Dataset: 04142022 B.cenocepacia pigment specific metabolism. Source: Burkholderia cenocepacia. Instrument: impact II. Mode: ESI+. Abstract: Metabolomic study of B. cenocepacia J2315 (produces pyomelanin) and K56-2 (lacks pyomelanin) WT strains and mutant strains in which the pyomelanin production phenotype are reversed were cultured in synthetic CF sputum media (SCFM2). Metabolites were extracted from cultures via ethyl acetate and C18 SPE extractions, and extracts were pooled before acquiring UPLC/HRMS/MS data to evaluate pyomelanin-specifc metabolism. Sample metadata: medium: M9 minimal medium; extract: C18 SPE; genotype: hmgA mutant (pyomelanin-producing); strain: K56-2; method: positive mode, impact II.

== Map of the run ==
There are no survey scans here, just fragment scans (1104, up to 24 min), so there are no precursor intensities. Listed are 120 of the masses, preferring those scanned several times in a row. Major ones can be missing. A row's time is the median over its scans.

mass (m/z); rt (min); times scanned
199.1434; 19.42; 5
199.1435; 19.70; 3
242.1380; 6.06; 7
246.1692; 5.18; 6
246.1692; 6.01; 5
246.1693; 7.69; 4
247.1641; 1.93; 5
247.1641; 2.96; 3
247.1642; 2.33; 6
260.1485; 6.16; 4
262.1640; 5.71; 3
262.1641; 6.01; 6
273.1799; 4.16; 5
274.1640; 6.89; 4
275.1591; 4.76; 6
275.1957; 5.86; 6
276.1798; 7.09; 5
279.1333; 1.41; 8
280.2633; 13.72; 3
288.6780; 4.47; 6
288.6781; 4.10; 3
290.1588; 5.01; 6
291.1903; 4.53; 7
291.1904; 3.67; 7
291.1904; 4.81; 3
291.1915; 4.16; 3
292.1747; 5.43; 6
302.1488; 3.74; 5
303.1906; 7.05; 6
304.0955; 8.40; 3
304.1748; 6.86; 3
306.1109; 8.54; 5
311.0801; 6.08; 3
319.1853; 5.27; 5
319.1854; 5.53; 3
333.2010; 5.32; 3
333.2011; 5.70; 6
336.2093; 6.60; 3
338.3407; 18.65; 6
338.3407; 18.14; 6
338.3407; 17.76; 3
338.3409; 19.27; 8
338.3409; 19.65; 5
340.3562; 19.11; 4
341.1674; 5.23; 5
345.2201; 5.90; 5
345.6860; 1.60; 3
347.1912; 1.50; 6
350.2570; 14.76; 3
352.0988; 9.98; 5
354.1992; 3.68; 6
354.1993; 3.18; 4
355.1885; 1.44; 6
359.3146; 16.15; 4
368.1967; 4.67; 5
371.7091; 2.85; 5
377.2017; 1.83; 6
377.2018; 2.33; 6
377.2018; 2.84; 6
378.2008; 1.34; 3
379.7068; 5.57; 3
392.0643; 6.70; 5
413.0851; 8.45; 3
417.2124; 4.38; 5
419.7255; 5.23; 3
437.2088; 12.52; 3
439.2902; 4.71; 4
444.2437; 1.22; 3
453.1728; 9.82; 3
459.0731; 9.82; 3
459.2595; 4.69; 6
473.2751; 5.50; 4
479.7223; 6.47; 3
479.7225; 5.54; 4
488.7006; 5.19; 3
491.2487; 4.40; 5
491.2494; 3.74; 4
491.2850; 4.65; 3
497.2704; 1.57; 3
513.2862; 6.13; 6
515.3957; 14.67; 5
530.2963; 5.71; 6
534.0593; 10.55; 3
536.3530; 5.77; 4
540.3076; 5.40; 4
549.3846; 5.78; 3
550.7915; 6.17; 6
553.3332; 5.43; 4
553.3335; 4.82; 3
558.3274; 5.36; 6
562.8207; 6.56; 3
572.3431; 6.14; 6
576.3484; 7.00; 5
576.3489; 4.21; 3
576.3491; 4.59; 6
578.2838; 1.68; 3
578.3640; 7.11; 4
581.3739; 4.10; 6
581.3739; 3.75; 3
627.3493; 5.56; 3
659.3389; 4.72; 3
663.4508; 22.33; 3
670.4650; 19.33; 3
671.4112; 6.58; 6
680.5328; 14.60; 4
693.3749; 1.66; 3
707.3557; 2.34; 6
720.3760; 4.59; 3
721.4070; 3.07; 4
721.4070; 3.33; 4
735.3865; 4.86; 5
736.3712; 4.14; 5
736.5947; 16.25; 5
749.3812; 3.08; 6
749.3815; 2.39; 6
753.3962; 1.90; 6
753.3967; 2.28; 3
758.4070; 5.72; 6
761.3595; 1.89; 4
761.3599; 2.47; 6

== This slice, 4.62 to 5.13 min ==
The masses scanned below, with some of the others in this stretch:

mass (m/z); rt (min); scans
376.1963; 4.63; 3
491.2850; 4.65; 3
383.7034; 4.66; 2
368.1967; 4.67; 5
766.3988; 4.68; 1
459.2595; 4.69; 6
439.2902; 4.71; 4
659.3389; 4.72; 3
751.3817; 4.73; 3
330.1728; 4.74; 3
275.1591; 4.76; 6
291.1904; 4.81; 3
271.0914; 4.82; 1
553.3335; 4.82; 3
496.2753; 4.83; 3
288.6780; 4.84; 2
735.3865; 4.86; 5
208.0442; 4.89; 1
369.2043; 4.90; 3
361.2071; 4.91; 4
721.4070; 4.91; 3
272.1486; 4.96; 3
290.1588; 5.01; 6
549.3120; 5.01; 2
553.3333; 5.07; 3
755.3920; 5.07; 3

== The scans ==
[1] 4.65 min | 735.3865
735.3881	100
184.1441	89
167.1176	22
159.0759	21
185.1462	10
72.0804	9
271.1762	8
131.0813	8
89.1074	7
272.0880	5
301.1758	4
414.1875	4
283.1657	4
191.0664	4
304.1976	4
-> Best ion formula, uncertain: C30H55N8O13+. Confidence 0.58.

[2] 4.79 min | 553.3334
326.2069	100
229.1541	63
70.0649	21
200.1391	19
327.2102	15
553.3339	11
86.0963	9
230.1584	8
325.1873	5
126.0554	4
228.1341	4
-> [M+H]+ of C26H44N6O7; a weak lead is CCC(C)C(NC(=O)C(N)CC(N)=O)C(=O)N1CCCC1C(=O)N1CCCC1C(=O)NC(CC(C)C)C(=O)O or something close to it. Confidence 0.53.

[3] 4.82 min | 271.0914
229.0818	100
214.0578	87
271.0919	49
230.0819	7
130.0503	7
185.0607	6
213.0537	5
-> Formula candidates: C11H15N2O6+, score 0.62. Top candidate: [M+H]+ of C11H14N2O6. Neutral losses: C2H2O to 229.0818. Low-mass fragments fit 130.0503 C5H8NO3+.

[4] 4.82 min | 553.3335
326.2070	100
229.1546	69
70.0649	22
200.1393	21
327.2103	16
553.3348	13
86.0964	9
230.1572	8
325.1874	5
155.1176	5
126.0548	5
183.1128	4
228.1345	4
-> [M+H]+ of C26H44N6O7; a weak lead is CCC(C)C(NC(=O)C(N)CC(N)=O)C(=O)N1CCCC1C(=O)N1CCCC1C(=O)NC(CC(C)C)C(=O)O or something close to it. Confidence 0.53. Class: Polypeptides.

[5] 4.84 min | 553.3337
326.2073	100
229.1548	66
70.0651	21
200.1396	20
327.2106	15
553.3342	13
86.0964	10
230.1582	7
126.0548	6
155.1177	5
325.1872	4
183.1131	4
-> [M+H]+ of C26H44N6O7; a weak lead is CCC(C)C(NC(=O)C(N)CC(N)=O)C(=O)N1CCCC1C(=O)N1CCCC1C(=O)NC(CC(C)C)C(=O)O or something close to it. Confidence 0.53.

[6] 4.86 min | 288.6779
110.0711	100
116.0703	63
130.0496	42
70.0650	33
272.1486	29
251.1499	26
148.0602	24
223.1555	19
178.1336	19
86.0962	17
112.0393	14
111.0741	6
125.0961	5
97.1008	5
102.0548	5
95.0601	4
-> Low-mass fragments fit 86.0962 C5H12N+, 70.0650 C4H8N+. Often a marker: 86.0962 (leucine or isoleucine immonium), 70.0650 (proline immonium); isomers are possible.

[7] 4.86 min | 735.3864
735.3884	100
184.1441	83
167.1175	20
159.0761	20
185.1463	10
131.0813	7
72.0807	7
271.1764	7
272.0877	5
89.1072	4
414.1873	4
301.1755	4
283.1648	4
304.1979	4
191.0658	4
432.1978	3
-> Best ion formula, uncertain: C30H55N8O13+. Confidence 0.58.

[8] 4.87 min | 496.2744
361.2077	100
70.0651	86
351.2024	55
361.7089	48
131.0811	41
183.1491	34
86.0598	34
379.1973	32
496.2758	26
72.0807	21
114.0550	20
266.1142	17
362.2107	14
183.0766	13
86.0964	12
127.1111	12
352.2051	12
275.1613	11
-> Likely formula C23H37N5O7 ([M+H]+, ion C23H38N5O7+). A better scan would help confirm this. Confidence 0.79.
Structure candidates for C23H37N5O7 [M+H]+, most likely first:
- CCC(C)C(NC(=O)C1CCCN1C(=O)CNC(=O)C1CCC(=O)N1)C(=O)NC(C(=O)O)C(C)C (in silico): 0.06
- CC(C)CC(NC(=O)C1CCCN1C(=O)CNC(=O)C1CCC(=O)N1)C(=O)NC(C(=O)O)C(C)C (in silico): 0.04
- something else: 0.90

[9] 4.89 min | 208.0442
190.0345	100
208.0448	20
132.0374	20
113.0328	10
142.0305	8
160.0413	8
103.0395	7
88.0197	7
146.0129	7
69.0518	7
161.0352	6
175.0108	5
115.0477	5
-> Best ion formula, uncertain: C7H14NO2S2+. Confidence 0.61.
Structure candidates for C7H13NO2S2 [M+H]+, most likely first:
- CSC(=NCCCC(=O)O)SC (in silico): 0.17
- something else: 0.83

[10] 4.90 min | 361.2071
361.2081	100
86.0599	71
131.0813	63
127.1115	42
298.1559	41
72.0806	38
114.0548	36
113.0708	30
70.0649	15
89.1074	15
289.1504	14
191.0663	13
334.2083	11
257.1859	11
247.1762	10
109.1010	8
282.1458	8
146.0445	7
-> Best ion formula, uncertain: C15H29N4O6+. This spectrum alone may not be enough to confirm it. Confidence 0.75.
Structure candidates for C15H28N4O6 [M+H]+, most likely first:
- Ile-Gln-Thr, CCC(C)C(N)C(=O)NC(CCC(N)=O)C(=O)NC(C(=O)O)C(C)O: 0.17
- Leu-Gln-Thr, CC(C)CC(N)C(=O)NC(CCC(N)=O)C(=O)NC(C(=O)O)C(C)O: 0.05
- something else: 0.78

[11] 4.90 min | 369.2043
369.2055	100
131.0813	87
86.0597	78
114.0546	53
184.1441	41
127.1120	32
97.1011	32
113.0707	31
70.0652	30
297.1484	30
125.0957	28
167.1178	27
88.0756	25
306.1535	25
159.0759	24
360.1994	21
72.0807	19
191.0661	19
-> Low-mass fragments fit 131.0813 C5H11N2O2+, 127.1120 C8H15O+, 114.0546 C5H8NO2+, 97.1011 C7H13+, 86.0597 C4H8NO+.

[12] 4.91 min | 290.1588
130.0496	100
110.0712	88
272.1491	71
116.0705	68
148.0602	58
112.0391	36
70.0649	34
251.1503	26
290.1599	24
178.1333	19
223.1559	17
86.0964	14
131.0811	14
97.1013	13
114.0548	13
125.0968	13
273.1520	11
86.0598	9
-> Likely formula C13H23NO6 ([M+H]+, ion C13H24NO6+). Confidence 0.89. Class: Carboxylic acids and derivatives.
Structure candidates for C13H23NO6 [M+H]+, most likely first:
- 2-(3-hydroxyoctanoylamino)pentanedioic acid, CCCCCC(O)CC(=O)NC(CCC(=O)O)C(=O)O (in silico): 0.15
- O=C(O)CCC(NC(=O)CCCCCCCO)C(=O)O (in silico): 0.03
- something else: 0.82

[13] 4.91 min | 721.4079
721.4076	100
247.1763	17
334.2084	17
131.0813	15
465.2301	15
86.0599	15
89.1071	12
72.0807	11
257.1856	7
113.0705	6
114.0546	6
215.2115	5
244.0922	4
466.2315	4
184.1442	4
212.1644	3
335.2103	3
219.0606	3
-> Best ion formula, uncertain: C30H57N8O12+. Confidence 0.61.

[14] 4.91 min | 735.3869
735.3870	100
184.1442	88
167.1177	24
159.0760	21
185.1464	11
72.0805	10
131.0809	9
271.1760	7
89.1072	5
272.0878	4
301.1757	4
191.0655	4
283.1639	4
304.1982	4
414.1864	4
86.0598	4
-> Best ion formula, uncertain: C30H55N8O13+. Confidence 0.58.

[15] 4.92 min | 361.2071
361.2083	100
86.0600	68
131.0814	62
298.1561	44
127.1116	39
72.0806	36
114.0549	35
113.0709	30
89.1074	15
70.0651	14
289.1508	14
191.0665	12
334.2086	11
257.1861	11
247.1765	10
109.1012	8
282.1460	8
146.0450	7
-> Best ion formula, uncertain: C15H29N4O6+. This spectrum alone may not be enough to confirm it. Confidence 0.76.
Structure candidates for C15H28N4O6 [M+H]+, most likely first:
- Ile-Gln-Thr, CCC(C)C(N)C(=O)NC(CCC(N)=O)C(=O)NC(C(=O)O)C(C)O: 0.17
- Leu-Gln-Thr, CC(C)CC(N)C(=O)NC(CCC(N)=O)C(=O)NC(C(=O)O)C(C)O: 0.05
- something else: 0.78

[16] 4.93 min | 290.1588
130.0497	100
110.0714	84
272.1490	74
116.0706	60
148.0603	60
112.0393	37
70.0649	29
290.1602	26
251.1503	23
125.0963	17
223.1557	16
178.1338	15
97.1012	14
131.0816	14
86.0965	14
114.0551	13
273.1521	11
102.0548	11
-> Likely formula C13H23NO6 ([M+H]+, ion C13H24NO6+). Confidence 0.90. Class: Carboxylic acids and derivatives.
Structure candidates for C13H23NO6 [M+H]+, most likely first:
- 2-(3-hydroxyoctanoylamino)pentanedioic acid, CCCCCC(O)CC(=O)NC(CCC(=O)O)C(=O)O (in silico): 0.15
- O=C(O)CCC(NC(=O)CCCCCCCO)C(=O)O (in silico): 0.03
- something else: 0.82

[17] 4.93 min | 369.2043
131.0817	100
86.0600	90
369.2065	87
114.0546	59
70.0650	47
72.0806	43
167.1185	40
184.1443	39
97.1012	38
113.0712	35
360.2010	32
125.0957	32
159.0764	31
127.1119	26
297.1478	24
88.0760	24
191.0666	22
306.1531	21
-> Low-mass fragments fit 167.1185 C9H15N2O+, 114.0546 C5H8NO2+, 86.0600 C4H8NO+, 72.0806 C4H10N+, 70.0650 C4H8N+. Often a marker: 70.0650 (proline immonium); isomers are possible.

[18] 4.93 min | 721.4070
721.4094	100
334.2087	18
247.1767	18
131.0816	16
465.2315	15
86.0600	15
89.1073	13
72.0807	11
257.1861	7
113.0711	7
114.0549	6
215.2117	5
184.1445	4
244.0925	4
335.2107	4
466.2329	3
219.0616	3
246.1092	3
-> Best ion formula, uncertain: C30H57N8O12+. Confidence 0.61.

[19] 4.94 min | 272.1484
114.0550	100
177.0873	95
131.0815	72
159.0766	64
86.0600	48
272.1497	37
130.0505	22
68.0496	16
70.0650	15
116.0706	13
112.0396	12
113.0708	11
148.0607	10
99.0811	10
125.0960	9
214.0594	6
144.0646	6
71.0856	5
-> Appears at about the same time as scan 12, and together they fit one molecule, C13H23NO6, as [M+H]+ there and [M+H-H2O]+ here. That would make the ion C13H22NO5+.

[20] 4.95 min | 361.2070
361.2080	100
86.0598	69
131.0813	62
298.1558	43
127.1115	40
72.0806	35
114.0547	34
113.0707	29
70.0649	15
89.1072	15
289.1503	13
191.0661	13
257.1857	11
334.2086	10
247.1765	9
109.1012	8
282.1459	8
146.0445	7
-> Best ion formula, uncertain: C15H29N4O6+. This spectrum alone may not be enough to confirm it. Confidence 0.77.
Structure candidates for C15H28N4O6 [M+H]+, most likely first:
- Ile-Gln-Thr, CCC(C)C(N)C(=O)NC(CCC(N)=O)C(=O)NC(C(=O)O)C(C)O: 0.17
- Leu-Gln-Thr, CC(C)CC(N)C(=O)NC(CCC(N)=O)C(=O)NC(C(=O)O)C(C)O: 0.05
- something else: 0.78

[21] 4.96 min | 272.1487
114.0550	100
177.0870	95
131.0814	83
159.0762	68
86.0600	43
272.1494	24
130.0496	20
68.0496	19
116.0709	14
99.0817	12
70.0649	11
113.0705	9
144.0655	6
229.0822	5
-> Appears at about the same time as scan 12, and together they fit one molecule, C13H23NO6, as [M+H]+ there and [M+H-H2O]+ here. So this ion is probably C13H22NO5+.

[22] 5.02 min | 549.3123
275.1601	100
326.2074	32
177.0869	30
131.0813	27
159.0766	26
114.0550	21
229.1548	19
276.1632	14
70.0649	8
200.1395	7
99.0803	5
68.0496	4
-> Possibly a dimer of the ion at 275.1601. Low-mass fragments fit 131.0813 C5H11N2O2+, 114.0550 C5H8NO2+, 99.0803 C6H11O+, 70.0649 C4H8N+.

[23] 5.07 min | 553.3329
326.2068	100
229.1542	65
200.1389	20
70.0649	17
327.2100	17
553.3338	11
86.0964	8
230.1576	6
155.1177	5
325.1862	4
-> [M+H]+ of C26H44N6O7; a weak lead is CCC(C)C(NC(=O)C(N)CC(N)=O)C(=O)N1CCCC1C(=O)N1CCCC1C(=O)NC(CC(C)C)C(=O)O or something close to it. Confidence 0.53. Class: Polypeptides.

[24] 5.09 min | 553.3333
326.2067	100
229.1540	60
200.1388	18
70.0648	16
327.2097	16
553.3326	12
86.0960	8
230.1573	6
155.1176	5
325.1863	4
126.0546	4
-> [M+H]+ of C26H44N6O7; a weak lead is CCC(C)C(NC(=O)C(N)CC(N)=O)C(=O)N1CCCC1C(=O)N1CCCC1C(=O)NC(CC(C)C)C(=O)O or something close to it. Confidence 0.53. Class: Polypeptides.

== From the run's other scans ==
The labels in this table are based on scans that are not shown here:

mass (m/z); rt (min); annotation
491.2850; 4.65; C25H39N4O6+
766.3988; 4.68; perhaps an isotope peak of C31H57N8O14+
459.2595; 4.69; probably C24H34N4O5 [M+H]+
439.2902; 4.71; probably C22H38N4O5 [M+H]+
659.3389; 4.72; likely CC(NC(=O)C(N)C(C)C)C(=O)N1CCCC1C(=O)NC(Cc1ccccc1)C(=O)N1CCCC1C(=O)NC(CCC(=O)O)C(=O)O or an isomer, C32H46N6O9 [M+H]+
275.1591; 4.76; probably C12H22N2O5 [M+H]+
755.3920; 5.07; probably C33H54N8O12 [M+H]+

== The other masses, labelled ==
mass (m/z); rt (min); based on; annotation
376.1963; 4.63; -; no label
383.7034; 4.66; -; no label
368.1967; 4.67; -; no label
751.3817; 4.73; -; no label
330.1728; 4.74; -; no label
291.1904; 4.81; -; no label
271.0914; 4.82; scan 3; no label
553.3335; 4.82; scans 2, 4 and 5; tentatively CCC(C)C(NC(=O)C(N)CC(N)=O)C(=O)N1CCCC1C(=O)N1CCCC1C(=O)NC(CC(C)C)C(=O)O or an isomer, C26H44N6O7 [M+H]+
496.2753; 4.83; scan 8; probably C23H37N5O7 [M+H]+
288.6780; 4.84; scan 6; no label
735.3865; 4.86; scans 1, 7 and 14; tentatively C30H55N8O13+
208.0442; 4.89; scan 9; tentatively C7H14NO2S2+
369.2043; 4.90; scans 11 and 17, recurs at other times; no label (perhaps background, or a peak's tail)
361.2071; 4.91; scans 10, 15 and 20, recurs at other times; tentatively C15H29N4O6+ (perhaps background, or a peak's tail)
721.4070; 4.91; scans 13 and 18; tentatively C30H57N8O12+
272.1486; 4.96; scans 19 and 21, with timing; probably [M+H-H2O]+ of the molecule that gives 290.1588 (C13H23NO6)
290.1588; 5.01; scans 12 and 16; probably C13H23NO6 [M+H]+
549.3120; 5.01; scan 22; no label
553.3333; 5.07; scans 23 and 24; tentatively CCC(C)C(NC(=O)C(N)CC(N)=O)C(=O)N1CCCC1C(=O)N1CCCC1C(=O)NC(CC(C)C)C(=O)O or an isomer, C26H44N6O7 [M+H]+

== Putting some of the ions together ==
- At 5.01 min, 2 masses probably come from one molecule, C13H23NO6: 290.1588 [M+H]+ and 272.1486 [M+H-H2O]+.